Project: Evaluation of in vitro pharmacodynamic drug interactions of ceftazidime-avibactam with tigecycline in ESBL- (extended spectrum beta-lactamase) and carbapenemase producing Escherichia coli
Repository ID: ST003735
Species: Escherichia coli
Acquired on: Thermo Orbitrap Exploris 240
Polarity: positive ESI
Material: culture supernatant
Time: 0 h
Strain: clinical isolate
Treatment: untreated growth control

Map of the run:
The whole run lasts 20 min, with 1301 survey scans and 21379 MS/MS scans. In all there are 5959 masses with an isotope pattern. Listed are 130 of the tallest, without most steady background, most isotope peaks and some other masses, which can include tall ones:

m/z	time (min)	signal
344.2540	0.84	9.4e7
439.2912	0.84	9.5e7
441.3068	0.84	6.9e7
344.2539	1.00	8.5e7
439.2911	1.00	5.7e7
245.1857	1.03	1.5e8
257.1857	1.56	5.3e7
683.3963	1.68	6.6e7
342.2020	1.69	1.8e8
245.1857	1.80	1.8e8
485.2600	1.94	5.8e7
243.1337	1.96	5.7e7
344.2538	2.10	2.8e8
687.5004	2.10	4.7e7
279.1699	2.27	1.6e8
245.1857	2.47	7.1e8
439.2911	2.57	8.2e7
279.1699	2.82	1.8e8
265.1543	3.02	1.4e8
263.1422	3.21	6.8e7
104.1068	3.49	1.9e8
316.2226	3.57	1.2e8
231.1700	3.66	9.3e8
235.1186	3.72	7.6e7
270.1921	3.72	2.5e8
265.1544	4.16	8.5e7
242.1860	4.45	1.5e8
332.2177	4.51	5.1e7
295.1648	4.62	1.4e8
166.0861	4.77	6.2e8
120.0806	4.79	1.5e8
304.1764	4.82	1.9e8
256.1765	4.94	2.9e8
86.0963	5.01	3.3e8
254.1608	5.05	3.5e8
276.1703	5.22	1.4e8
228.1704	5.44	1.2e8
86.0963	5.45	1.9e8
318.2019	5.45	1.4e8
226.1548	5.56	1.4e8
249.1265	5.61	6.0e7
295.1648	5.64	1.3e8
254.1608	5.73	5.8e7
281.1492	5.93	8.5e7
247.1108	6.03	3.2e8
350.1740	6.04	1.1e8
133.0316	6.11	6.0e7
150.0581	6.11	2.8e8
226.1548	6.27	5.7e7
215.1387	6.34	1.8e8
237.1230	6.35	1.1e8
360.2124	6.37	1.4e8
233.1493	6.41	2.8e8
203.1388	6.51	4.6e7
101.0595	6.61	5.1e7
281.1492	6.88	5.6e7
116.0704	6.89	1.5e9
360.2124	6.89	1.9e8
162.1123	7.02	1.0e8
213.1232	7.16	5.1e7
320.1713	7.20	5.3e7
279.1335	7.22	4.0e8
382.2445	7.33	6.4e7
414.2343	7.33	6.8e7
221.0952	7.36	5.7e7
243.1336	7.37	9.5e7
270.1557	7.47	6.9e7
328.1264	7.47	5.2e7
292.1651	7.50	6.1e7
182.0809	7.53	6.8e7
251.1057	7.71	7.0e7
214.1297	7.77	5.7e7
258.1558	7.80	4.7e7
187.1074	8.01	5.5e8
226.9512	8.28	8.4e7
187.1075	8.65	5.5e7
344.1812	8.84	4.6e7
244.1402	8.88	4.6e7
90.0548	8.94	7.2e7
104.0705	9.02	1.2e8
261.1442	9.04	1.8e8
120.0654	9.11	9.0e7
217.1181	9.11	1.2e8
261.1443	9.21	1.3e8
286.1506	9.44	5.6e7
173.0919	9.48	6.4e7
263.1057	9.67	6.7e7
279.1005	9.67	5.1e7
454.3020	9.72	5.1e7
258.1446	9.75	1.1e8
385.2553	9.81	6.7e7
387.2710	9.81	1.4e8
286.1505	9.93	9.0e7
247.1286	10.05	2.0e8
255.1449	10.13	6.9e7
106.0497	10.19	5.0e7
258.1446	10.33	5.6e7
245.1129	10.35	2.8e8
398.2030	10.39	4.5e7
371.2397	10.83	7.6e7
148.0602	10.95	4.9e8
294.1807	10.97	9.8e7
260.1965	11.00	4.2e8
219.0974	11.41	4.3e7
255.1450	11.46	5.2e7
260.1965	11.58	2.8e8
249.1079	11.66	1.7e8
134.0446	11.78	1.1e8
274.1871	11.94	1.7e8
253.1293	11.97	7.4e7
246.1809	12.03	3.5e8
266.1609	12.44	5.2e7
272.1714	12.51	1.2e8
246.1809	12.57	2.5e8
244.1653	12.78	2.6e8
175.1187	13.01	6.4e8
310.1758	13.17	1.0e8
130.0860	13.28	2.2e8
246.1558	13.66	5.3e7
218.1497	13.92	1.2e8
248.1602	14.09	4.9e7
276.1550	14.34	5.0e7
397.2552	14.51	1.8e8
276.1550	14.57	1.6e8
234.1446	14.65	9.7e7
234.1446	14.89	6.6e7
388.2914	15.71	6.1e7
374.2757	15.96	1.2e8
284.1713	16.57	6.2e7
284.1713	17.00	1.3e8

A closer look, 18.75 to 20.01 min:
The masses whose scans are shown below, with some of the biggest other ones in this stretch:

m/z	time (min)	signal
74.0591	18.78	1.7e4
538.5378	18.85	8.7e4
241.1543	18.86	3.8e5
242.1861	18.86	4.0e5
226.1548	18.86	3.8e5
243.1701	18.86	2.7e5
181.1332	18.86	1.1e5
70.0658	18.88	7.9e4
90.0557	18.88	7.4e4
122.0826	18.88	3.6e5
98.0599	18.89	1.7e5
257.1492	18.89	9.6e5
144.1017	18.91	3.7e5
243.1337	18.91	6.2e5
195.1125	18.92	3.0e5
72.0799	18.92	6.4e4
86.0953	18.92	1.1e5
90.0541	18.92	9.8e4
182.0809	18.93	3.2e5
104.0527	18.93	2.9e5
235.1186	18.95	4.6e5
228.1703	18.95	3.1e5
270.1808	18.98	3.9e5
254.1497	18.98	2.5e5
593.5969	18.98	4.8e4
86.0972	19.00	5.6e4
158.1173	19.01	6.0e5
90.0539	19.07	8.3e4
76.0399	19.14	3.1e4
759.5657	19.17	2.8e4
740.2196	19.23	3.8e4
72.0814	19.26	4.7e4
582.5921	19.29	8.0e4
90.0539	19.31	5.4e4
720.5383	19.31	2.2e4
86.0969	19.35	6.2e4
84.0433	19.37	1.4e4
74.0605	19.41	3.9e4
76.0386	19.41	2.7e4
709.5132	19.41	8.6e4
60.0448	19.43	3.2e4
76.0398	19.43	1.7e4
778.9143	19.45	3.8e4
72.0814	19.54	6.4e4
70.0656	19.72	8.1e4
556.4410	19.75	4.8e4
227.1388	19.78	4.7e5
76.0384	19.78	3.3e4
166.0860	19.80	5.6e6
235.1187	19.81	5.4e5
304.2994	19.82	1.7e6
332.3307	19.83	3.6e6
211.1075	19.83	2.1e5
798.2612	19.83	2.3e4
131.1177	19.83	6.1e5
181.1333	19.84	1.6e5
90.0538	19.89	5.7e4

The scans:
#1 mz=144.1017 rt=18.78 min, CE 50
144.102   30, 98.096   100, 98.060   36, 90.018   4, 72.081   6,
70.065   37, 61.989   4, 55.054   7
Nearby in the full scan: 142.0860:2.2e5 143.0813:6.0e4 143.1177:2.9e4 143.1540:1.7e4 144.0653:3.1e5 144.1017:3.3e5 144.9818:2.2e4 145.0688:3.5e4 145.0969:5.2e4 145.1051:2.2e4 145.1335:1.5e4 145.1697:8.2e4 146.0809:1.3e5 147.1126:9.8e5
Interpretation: The ion is C7H14NO2+.
Assigned peaks:
55.054 C4H7+ loss of C3H7NO2
70.065 C4H8N+ loss of C3H6O2
72.081 C4H10N+ loss of C3H4O2
98.060 C5H8NO+ loss of C2H6O
98.096 C6H12N+ loss of CH2O2
144.102 C7H14NO2+ precursor

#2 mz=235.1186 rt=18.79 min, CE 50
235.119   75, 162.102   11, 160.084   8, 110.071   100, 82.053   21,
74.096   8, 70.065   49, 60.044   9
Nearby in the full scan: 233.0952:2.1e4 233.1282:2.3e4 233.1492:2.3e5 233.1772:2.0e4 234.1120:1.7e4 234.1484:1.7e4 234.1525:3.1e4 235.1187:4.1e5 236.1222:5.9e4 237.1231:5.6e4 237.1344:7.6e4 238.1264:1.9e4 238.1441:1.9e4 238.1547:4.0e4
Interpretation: The ion is C11H15N4O2+.
Assigned peaks:
60.044 C2H6NO+ loss of C9H9N3O
70.065 C4H8N+ loss of C7H7N3O2
110.071 C5H8N3+ loss of C6H7NO2
162.102 C9H12N3+ loss of C2H3NO2
235.119 C11H15N4O2+ precursor

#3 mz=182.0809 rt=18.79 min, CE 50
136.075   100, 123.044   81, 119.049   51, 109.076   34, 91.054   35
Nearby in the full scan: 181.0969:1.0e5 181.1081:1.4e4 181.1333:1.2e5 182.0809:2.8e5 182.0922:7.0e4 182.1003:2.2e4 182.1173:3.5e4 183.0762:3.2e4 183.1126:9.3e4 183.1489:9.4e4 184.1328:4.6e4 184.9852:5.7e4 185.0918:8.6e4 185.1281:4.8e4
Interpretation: C9H11NO3, seen as [M+H]+; assigned to Tyrosine, NC(Cc1ccc(O)cc1)C(=O)O.
Structure candidates for C9H11NO3 [M+H]+, most likely first:
Tyrosine, NC(Cc1ccc(O)cc1)C(=O)O, p=93%
something else, p=7%
Assigned peaks:
91.054 C7H7+ benzyl/tropylium
119.049 C8H7O+ loss of CH5NO2
123.044 C7H7O2+ loss of C2H5NO
136.075 C8H10NO+ tyrosine immonium

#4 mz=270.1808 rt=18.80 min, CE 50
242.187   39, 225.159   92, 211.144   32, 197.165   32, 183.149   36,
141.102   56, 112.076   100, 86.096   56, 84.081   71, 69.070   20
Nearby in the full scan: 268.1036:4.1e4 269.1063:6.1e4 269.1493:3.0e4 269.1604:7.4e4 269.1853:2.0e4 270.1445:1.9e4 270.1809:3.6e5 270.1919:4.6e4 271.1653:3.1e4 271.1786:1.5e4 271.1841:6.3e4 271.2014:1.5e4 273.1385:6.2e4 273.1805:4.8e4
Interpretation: The ion is C13H24N3O3+.
Assigned peaks:
69.070 C5H9+
84.081 C5H10N+ loss of C8H14N2O3
86.096 C5H12N+ loss of C8H12N2O3
112.076 C6H10NO+ loss of C7H14N2O2
141.102 C7H13N2O+ loss of C6H11NO2
183.149 C10H19N2O+ loss of C3H5NO2
197.165 C11H21N2O+ loss of C2H3NO2
211.144 C11H19N2O2+ loss of C2H5NO
225.159 C12H21N2O2+ loss of CH3NO
242.187 C12H24N3O2+ loss of CO

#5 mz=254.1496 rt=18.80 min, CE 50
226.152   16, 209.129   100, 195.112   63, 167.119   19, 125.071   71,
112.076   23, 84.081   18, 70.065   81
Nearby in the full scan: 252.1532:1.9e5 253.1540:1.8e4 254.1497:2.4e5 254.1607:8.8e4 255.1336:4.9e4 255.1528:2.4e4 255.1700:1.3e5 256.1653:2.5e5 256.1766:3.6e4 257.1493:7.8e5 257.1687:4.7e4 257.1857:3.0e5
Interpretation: The ion is C12H20N3O3+. Class: Carboxylic acids and derivatives.
Assigned peaks:
70.065 C4H8N+ loss of C8H12N2O3
84.081 C5H10N+ loss of C7H10N2O3
112.076 C6H10NO+ loss of C6H10N2O2
125.071 C6H9N2O+ loss of C6H11NO2
167.119 C9H15N2O+ loss of C3H5NO2
195.112 C10H15N2O2+ loss of C2H5NO
209.129 C11H17N2O2+ loss of CH3NO

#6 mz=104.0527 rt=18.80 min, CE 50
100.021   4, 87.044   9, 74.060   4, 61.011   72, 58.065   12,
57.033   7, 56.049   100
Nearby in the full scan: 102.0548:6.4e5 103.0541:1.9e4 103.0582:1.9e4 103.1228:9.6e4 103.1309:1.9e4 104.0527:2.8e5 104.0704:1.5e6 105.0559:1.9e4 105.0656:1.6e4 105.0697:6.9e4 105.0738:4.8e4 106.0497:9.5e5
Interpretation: C4H10NS+; most likely C4H9NS as [M+H]+. No structure assigned.
Structure candidates for C4H9NS [M+H]+, most likely first:
CSCCC=N (in silico), p=17%
1-(methylsulfanylmethyl)aziridine, CSCN1CC1, p=10%
N-(methylsulfanylmethyl)ethenamine, C=CNCSC, p=5%
something else, p=68%
Assigned peaks:
56.049 C3H6N+ loss of CH4S
58.065 C3H8N+ loss of CH2S
61.011 C2H5S+ loss of C2H5N

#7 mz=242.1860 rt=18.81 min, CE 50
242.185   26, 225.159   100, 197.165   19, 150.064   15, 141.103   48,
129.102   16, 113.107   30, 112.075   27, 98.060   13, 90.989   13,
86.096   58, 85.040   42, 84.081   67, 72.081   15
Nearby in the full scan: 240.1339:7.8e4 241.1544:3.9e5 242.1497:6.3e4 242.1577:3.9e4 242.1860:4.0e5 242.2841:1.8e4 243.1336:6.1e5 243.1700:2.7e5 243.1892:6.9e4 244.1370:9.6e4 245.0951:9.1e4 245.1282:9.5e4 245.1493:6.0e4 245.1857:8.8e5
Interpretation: The ion is C12H24N3O2+.
Assigned peaks:
72.081 C4H10N+ loss of C8H14N2O2
84.081 C5H10N+ loss of C7H14N2O2
85.040 C3H5N2O+ loss of C9H19NO
86.096 C5H12N+ loss of C7H12N2O2
98.060 C5H8NO+ loss of C7H16N2O
112.075 C6H10NO+ loss of C6H14N2O
113.107 C6H13N2+ loss of C6H11NO2
129.102 C6H13N2O+ loss of C6H11NO
141.103 C7H13N2O+ loss of C5H11NO
197.165 C11H21N2O+ loss of CH3NO
225.159 C12H21N2O2+ loss of NH3
242.185 C12H24N3O2+ precursor

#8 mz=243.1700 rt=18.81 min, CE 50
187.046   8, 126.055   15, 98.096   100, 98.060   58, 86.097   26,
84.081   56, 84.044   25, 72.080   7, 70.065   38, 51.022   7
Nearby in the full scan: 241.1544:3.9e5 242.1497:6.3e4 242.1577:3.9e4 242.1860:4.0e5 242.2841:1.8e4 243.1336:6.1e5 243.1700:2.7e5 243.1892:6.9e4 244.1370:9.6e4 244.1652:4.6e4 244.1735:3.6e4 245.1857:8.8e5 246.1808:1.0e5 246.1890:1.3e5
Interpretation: The ion is C12H23N2O3+.
Assigned peaks:
70.065 C4H8N+ loss of C8H15NO3
72.080 C4H10N+ loss of C8H13NO3
84.044 C4H6NO+ loss of C8H17NO2
84.081 C5H10N+ loss of C7H13NO3
86.097 C5H12N+ loss of C7H11NO3
98.060 C5H8NO+ loss of C7H15NO2
98.096 C6H12N+ loss of C6H11NO3
126.055 C6H8NO2+ loss of C6H15NO

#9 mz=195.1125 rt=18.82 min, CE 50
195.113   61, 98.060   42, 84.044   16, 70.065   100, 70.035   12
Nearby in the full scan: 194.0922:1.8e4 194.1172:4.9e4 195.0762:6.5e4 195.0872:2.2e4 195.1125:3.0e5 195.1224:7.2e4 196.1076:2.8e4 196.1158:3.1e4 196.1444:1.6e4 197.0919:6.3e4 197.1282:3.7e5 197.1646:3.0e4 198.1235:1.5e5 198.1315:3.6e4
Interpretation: C10H15N2O2+; most likely C10H14N2O2 as [M+H]+. No structure assigned.
Structure candidates for C10H14N2O2 [M+H]+, most likely first:
O=C1C2CCCN2C(=O)C2CCCN12, p=40%
something else, p=60%
Assigned peaks:
70.065 C4H8N+ loss of C6H7NO2
84.044 C4H6NO+ loss of C6H9NO
98.060 C5H8NO+ loss of C5H7NO
195.113 C10H15N2O2+ precursor

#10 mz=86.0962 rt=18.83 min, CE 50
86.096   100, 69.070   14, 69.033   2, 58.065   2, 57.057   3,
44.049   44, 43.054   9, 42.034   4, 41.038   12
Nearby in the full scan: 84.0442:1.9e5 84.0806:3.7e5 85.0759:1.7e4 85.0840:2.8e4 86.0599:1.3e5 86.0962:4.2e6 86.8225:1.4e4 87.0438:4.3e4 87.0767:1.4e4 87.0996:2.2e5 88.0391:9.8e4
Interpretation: The ion is C5H12N+.
Assigned peaks:
41.038 C3H5+ loss of C2H7N
42.034 C2H4N+ loss of C3H8
43.054 C3H7+ loss of C2H5N
44.049 C2H6N+ loss of C3H6
69.070 C5H9+ loss of NH3
86.096 C5H12N+ precursor

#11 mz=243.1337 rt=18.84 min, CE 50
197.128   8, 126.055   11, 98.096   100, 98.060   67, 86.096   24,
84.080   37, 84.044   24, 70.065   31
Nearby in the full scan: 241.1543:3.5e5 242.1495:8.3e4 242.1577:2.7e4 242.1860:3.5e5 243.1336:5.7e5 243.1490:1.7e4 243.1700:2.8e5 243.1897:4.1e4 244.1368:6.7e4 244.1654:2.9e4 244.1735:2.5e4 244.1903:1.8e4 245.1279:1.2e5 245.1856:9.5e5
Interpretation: The ion is C11H19N2O4+.
Assigned peaks:
70.065 C4H8N+ loss of C7H11NO4
84.044 C4H6NO+ loss of C7H13NO3
84.080 C5H10N+ loss of C6H9NO4
86.096 C5H12N+ loss of C6H7NO4
98.060 C5H8NO+ loss of C6H11NO3
98.096 C6H12N+ loss of C5H7NO4
126.055 C6H8NO2+ loss of C5H11NO2
197.128 C10H17N2O2+ loss of CH2O2

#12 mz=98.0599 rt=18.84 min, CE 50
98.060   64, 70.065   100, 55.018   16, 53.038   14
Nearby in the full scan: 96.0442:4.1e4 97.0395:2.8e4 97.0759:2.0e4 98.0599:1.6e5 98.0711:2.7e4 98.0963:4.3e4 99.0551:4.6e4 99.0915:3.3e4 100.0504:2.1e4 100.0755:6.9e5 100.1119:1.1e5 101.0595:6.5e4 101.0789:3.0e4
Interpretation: The ion is C5H8NO+.
Structure candidates for C5H7NO [M+H]+, most likely first:
3-prop-2-enylaziridin-2-one, C=CCC1NC1=O, p=7%
3-methyl-4-methylideneazetidin-2-one, C=C1NC(=O)C1C, p=3%
something else, p=90%
Assigned peaks:
53.038 C4H5+ loss of CH3NO
55.018 C3H3O+ loss of C2H5N
70.065 C4H8N+ loss of CO
98.060 C5H8NO+ precursor

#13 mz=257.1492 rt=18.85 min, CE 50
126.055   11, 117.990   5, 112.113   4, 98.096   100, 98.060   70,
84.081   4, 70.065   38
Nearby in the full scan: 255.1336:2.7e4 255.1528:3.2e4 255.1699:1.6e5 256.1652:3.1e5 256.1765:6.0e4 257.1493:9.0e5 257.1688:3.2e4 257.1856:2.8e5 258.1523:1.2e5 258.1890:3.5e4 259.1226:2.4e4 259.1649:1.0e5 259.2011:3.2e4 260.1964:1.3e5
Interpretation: C12H21N2O4+; most likely C12H20N2O4 as [M+H]+. No structure assigned.
Structure candidates for C12H20N2O4 [M+H]+, most likely first:
CCC(C)C(NC(=O)CN1CCCC1=O)C(=O)O, p=10%
CC(C)CC(NC(=O)C1CCCN1C=O)C(=O)O (in silico), p=6%
CCC(C)C(NC(=O)C1CCCN1C=O)C(=O)O (in silico), p=5%
CC(C)CC(NC(=O)CN1CCCC1=O)C(=O)O, p=3%
something else, p=76%
Assigned peaks:
70.065 C4H8N+ loss of C8H13NO4
84.081 C5H10N+ loss of C7H11NO4
98.060 C5H8NO+ loss of C7H13NO3
98.096 C6H12N+ loss of C6H9NO4
112.113 C7H14N+ loss of C5H7NO4
126.055 C6H8NO2+ loss of C6H13NO2

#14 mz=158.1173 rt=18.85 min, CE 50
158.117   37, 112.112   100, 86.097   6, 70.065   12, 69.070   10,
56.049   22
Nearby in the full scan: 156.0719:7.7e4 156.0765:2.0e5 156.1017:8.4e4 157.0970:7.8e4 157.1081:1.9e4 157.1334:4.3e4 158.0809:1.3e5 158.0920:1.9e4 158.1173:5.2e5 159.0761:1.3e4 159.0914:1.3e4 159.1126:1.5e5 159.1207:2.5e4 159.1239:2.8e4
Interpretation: C8H16NO2+; most likely C8H15NO2 as [M+H]+. No structure assigned.
Structure candidates for C8H15NO2 [M+H]+, most likely first:
2-(ethenylamino)-4-methylpentanoic acid, C=CNC(CC(C)C)C(=O)O, p=19%
2-methyl-4-(2-methylpropyl)-1,3-oxazolidin-5-one, CC(C)CC1NC(C)OC1=O, p=9%
2-(pentylideneamino)propanoic acid, CCCCC=NC(C)C(=O)O, p=6%
C=CNC(C(=O)O)C(C)CC (in silico), p=5%
something else, p=61%
Assigned peaks:
56.049 C3H6N+ loss of C5H10O2
69.070 C5H9+ loss of C3H7NO2
70.065 C4H8N+ loss of C4H8O2
86.097 C5H12N+ loss of C3H4O2
112.112 C7H14N+ loss of CH2O2
158.117 C8H16NO2+ precursor

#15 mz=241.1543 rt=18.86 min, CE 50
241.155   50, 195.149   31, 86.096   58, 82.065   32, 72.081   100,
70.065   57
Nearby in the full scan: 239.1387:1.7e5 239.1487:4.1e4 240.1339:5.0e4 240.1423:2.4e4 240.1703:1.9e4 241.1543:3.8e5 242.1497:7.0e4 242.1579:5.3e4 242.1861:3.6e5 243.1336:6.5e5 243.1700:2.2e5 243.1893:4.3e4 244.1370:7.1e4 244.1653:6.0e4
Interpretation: The ion is C12H21N2O3+.
Assigned peaks:
70.065 C4H8N+ loss of C8H13NO3
72.081 C4H10N+ loss of C8H11NO3
82.065 C5H8N+ loss of C7H13NO3
86.096 C5H12N+ loss of C7H9NO3
195.149 C11H19N2O+ loss of CH2O2
241.155 C12H21N2O3+ precursor

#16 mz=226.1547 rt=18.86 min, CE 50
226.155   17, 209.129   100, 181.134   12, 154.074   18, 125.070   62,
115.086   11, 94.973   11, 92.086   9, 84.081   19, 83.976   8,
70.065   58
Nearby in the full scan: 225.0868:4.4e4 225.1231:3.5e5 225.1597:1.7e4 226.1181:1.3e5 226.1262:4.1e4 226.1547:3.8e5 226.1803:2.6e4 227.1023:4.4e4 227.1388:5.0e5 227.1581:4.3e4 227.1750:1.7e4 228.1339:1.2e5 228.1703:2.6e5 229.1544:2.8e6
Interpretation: The ion is C11H20N3O2+.
Assigned peaks:
70.065 C4H8N+ loss of C7H12N2O2
84.081 C5H10N+ loss of C6H10N2O2
115.086 C5H11N2O+ loss of C6H9NO
125.070 C6H9N2O+ loss of C5H11NO
154.074 C7H10N2O2+•
181.134 C10H17N2O+ loss of CH3NO
209.129 C11H17N2O2+ loss of NH3
226.155 C11H20N3O2+ precursor

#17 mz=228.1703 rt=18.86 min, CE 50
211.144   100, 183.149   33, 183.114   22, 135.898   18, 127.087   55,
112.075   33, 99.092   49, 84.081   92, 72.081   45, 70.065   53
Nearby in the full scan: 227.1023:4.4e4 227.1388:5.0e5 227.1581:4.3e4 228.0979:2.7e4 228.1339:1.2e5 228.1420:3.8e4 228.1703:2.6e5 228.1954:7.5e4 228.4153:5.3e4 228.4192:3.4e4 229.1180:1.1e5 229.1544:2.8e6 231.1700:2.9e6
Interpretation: The ion is C11H22N3O2+.
Assigned peaks:
70.065 C4H8N+ loss of C7H14N2O2
72.081 C4H10N+ loss of C7H12N2O2
84.081 C5H10N+ loss of C6H12N2O2
99.092 C5H11N2+ loss of C6H11NO2
112.075 C6H10NO+ loss of C5H12N2O
127.087 C6H11N2O+ loss of C5H11NO
183.114 C9H15N2O2+ loss of C2H7N
183.149 C10H19N2O+ loss of CH3NO
211.144 C11H19N2O2+ loss of NH3

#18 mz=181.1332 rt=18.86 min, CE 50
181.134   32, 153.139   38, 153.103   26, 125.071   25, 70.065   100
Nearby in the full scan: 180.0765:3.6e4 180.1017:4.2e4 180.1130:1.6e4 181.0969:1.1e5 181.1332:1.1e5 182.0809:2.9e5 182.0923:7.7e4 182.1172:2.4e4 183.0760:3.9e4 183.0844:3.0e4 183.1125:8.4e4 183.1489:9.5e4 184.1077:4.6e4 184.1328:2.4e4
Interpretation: The ion is C10H17N2O+.
Assigned peaks:
70.065 C4H8N+ loss of C6H9NO
125.071 C6H9N2O+ loss of C4H8
153.103 C8H13N2O+ loss of C2H4
153.139 C9H17N2+ loss of CO
181.134 C10H17N2O+ precursor

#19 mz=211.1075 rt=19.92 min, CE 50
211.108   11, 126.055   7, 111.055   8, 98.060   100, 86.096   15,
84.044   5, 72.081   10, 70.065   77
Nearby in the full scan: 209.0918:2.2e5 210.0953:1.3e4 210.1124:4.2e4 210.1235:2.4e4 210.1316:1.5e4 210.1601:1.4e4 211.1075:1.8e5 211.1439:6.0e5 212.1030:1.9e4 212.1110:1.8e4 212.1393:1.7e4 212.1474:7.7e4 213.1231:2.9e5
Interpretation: The ion is C10H15N2O3+.
Structure candidates for C10H14N2O3 [M+H]+, most likely first:
Cyclic-Pro-hyp, O=C1C2CC(O)CN2C(=O)C2CCCN12, p=10%
something else, p=90%
Assigned peaks:
70.065 C4H8N+ loss of C6H7NO3
72.081 C4H10N+ loss of C6H5NO3
84.044 C4H6NO+ loss of C6H9NO2
86.096 C5H12N+ loss of C5H3NO3
98.060 C5H8NO+ loss of C5H7NO2
111.055 C5H7N2O+ loss of C5H8O2
126.055 C6H8NO2+ loss of C4H7NO
211.108 C10H15N2O3+ precursor

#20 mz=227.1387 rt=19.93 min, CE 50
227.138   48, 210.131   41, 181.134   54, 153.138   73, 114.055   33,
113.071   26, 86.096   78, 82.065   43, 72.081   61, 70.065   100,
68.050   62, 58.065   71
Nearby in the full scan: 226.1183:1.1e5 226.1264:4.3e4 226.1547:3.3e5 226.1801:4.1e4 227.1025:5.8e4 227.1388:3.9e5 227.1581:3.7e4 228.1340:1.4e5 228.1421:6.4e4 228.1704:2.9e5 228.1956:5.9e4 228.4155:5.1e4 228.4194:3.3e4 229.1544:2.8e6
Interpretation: C11H19N2O3+; most likely C11H18N2O3 as [M+H]+. No structure assigned.
Structure candidates for C11H18N2O3 [M+H]+, most likely first:
cyclo(L-Leu-L-4-Hyp), CC(C)CC1NC(=O)C2CC(O)CN2C1=O, p=12%
CC(C)CC1NC(=O)C2C(O)CCN2C1=O, p=10%
CCC(C)C1NC(=O)C2C(O)CCN2C1=O, p=7%
CCC(C)C1NC(=O)C2CCC(O)N2C1=O, p=4%
Staphyloamide A, CCC(C)C1NC(=O)C2(O)CCCN2C1=O, p=4%
something else, p=63%
Assigned peaks:
58.065 C3H8N+ loss of C8H11NO3
68.050 C4H6N+ loss of C7H13NO3
70.065 C4H8N+ loss of C7H11NO3
72.081 C4H10N+ loss of C7H9NO3
82.065 C5H8N+ loss of C6H11NO3
86.096 C5H12N+ loss of C6H7NO3
113.071 C5H9N2O+ loss of C6H10O2
114.055 C5H8NO2+ loss of C6H11NO
153.138 C9H17N2+ loss of C2H2O3
181.134 C10H17N2O+ loss of CH2O2
227.138 C11H19N2O3+ precursor

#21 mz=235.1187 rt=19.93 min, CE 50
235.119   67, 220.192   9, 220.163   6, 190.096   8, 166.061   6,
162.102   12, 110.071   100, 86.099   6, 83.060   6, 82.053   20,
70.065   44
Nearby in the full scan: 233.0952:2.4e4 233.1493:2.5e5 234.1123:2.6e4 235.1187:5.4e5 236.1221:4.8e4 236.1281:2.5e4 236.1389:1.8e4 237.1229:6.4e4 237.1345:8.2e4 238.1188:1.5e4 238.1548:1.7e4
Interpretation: Cyclo(his-pro), C11H14N4O2, [M+H]+, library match (level 2). SMILES O=C1NC(Cc2cnc[nH]2)C(=O)N2CCCC12.
Assigned peaks:
70.065 C4H8N+ loss of C7H7N3O2
83.060 C4H7N2+ loss of C7H8N2O2
110.071 C5H8N3+ loss of C6H7NO2
162.102 C9H12N3+ loss of C2H3NO2
166.061 C7H8N3O2+ loss of C4H7N
235.119 C11H15N4O2+ precursor

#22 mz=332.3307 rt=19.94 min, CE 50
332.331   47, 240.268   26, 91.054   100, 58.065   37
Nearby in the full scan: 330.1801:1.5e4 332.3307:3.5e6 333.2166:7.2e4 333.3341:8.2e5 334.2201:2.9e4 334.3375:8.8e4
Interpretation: The ion is C23H42N+.
Assigned peaks:
58.065 C3H8N+
91.054 C7H7+
240.268 C16H34N+ loss of C7H8
332.331 C23H42N+ precursor

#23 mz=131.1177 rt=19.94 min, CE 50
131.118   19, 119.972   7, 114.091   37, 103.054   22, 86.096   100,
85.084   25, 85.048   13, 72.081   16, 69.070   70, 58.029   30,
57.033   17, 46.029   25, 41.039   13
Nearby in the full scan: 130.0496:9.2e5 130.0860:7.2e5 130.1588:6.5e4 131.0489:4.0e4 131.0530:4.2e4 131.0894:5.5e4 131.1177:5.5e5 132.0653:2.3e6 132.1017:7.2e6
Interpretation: C6H15N2O+; most likely C6H14N2O as [M+H]+. No structure assigned.
Structure candidates for C6H14N2O [M+H]+, most likely first:
N-(5-aminopentyl)formamide, NCCCCCNC=O, p=45%
something else, p=55%
Assigned peaks:
41.039 C3H5+ loss of C3H10N2O
46.029 CH4NO+ loss of C5H11N
57.033 C3H5O+ loss of C3H10N2
58.029 C2H4NO+ loss of C4H11N
69.070 C5H9+ loss of CH6N2O
72.081 C4H10N+ loss of C2H5NO
86.096 C5H12N+ loss of CH3NO
114.091 C6H12NO+ loss of NH3
131.118 C6H15N2O+ precursor

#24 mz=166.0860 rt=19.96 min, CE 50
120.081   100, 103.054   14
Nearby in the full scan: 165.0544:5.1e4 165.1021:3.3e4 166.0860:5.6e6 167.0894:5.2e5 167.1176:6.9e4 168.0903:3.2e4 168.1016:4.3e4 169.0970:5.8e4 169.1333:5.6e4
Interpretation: C9H11NO2, seen as [M+H]+. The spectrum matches Phenylalanine, NC(Cc1ccccc1)C(=O)O (MSI level 2).
Assigned peaks:
103.054 C8H7+ loss of CH5NO2
120.081 C8H10N+ loss of CH2O2

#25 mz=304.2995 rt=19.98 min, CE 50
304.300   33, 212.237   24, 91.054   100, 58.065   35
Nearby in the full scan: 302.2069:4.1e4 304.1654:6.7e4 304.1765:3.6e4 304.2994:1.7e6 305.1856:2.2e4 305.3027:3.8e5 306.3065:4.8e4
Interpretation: [M]+ of C21H38N: Benzododecinium, CCCCCCCCCCCC[N+](C)(C)Cc1ccccc1, or an isomer much like it.
Assigned peaks:
58.065 C3H8N+
91.054 C7H7+
212.237 C14H30N+ loss of C7H8
304.300 C21H38N+ precursor

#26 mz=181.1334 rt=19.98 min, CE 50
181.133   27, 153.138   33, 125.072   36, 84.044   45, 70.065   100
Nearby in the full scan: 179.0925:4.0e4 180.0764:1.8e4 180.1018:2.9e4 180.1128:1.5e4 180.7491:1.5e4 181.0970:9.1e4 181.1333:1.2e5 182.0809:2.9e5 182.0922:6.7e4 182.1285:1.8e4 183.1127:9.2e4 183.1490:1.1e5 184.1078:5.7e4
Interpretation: The ion is C10H17N2O+.
Assigned peaks:
70.065 C4H8N+ loss of C6H9NO
84.044 C4H6NO+ loss of C6H11N
125.072 C6H9N2O+ loss of C4H8
153.138 C9H17N2+ loss of CO
181.133 C10H17N2O+ precursor

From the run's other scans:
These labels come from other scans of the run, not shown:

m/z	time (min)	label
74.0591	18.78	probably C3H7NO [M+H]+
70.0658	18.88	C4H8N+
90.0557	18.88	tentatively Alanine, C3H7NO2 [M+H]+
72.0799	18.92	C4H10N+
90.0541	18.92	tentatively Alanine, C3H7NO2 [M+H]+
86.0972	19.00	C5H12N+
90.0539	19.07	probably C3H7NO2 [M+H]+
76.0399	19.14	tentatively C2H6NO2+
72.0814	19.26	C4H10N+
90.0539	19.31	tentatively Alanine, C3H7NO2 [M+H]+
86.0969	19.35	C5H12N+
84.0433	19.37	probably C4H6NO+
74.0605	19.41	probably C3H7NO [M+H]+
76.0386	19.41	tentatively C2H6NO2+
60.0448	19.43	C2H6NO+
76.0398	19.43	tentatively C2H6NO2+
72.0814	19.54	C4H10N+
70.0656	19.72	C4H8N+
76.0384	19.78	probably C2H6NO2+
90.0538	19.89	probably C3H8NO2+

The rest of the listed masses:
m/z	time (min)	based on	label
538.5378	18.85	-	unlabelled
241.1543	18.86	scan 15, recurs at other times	C12H21N2O3+ (perhaps background, or a peak's tail)
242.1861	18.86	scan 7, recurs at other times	C12H24N3O2+ (perhaps background, or a peak's tail)
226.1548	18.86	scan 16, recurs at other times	C11H20N3O2+ (perhaps background, or a peak's tail)
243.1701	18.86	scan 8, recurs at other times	C12H23N2O3+ (perhaps background, or a peak's tail)
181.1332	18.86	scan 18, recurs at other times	C10H17N2O+ (perhaps background, or a peak's tail)
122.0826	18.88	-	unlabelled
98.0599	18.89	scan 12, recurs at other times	C5H8NO+ (perhaps background, or a peak's tail)
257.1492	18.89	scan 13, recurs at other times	probably C12H20N2O4 [M+H]+ (perhaps background, or a peak's tail)
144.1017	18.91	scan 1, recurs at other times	C7H14NO2+ (perhaps background, or a peak's tail)
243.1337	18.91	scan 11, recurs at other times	C11H19N2O4+ (perhaps background, or a peak's tail)
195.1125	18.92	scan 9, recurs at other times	probably C10H14N2O2 [M+H]+ (perhaps background, or a peak's tail)
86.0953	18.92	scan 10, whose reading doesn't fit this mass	unlabelled
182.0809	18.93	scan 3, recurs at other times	Tyrosine, C9H11NO3 [M+H]+ (perhaps background, or a peak's tail)
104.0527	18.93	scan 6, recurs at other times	probably C4H9NS [M+H]+ (perhaps background, or a peak's tail)
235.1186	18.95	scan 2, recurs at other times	C11H15N4O2+ (perhaps background, or a peak's tail)
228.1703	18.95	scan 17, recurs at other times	C11H22N3O2+ (perhaps background, or a peak's tail)
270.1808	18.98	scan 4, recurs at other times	C13H24N3O3+ (perhaps background, or a peak's tail)
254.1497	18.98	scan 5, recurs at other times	C12H20N3O3+ (perhaps background, or a peak's tail)
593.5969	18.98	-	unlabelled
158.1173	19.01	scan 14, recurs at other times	probably C8H15NO2 [M+H]+ (perhaps background, or a peak's tail)
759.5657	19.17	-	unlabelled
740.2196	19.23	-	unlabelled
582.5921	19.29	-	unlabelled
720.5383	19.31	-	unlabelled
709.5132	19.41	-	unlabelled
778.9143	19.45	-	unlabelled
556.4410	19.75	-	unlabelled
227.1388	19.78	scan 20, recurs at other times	probably C11H18N2O3 [M+H]+ (perhaps background, or a peak's tail)
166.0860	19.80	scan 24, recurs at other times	putatively Phenylalanine, C9H11NO2 [M+H]+ (perhaps background, or a peak's tail)
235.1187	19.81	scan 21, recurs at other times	putatively Cyclo(his-pro), C11H14N4O2 [M+H]+ (perhaps background, or a peak's tail)
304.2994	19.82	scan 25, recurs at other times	Benzododecinium or an isomer, C21H38N [M]+, usually a lab contaminant (perhaps background, or a peak's tail)
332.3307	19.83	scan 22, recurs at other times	C23H42N+ (perhaps background, or a peak's tail)
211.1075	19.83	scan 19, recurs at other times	C10H15N2O3+ (perhaps background, or a peak's tail)
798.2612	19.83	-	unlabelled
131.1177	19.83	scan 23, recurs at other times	probably C6H14N2O [M+H]+ (perhaps background, or a peak's tail)
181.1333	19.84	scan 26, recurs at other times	C10H17N2O+ (perhaps background, or a peak's tail)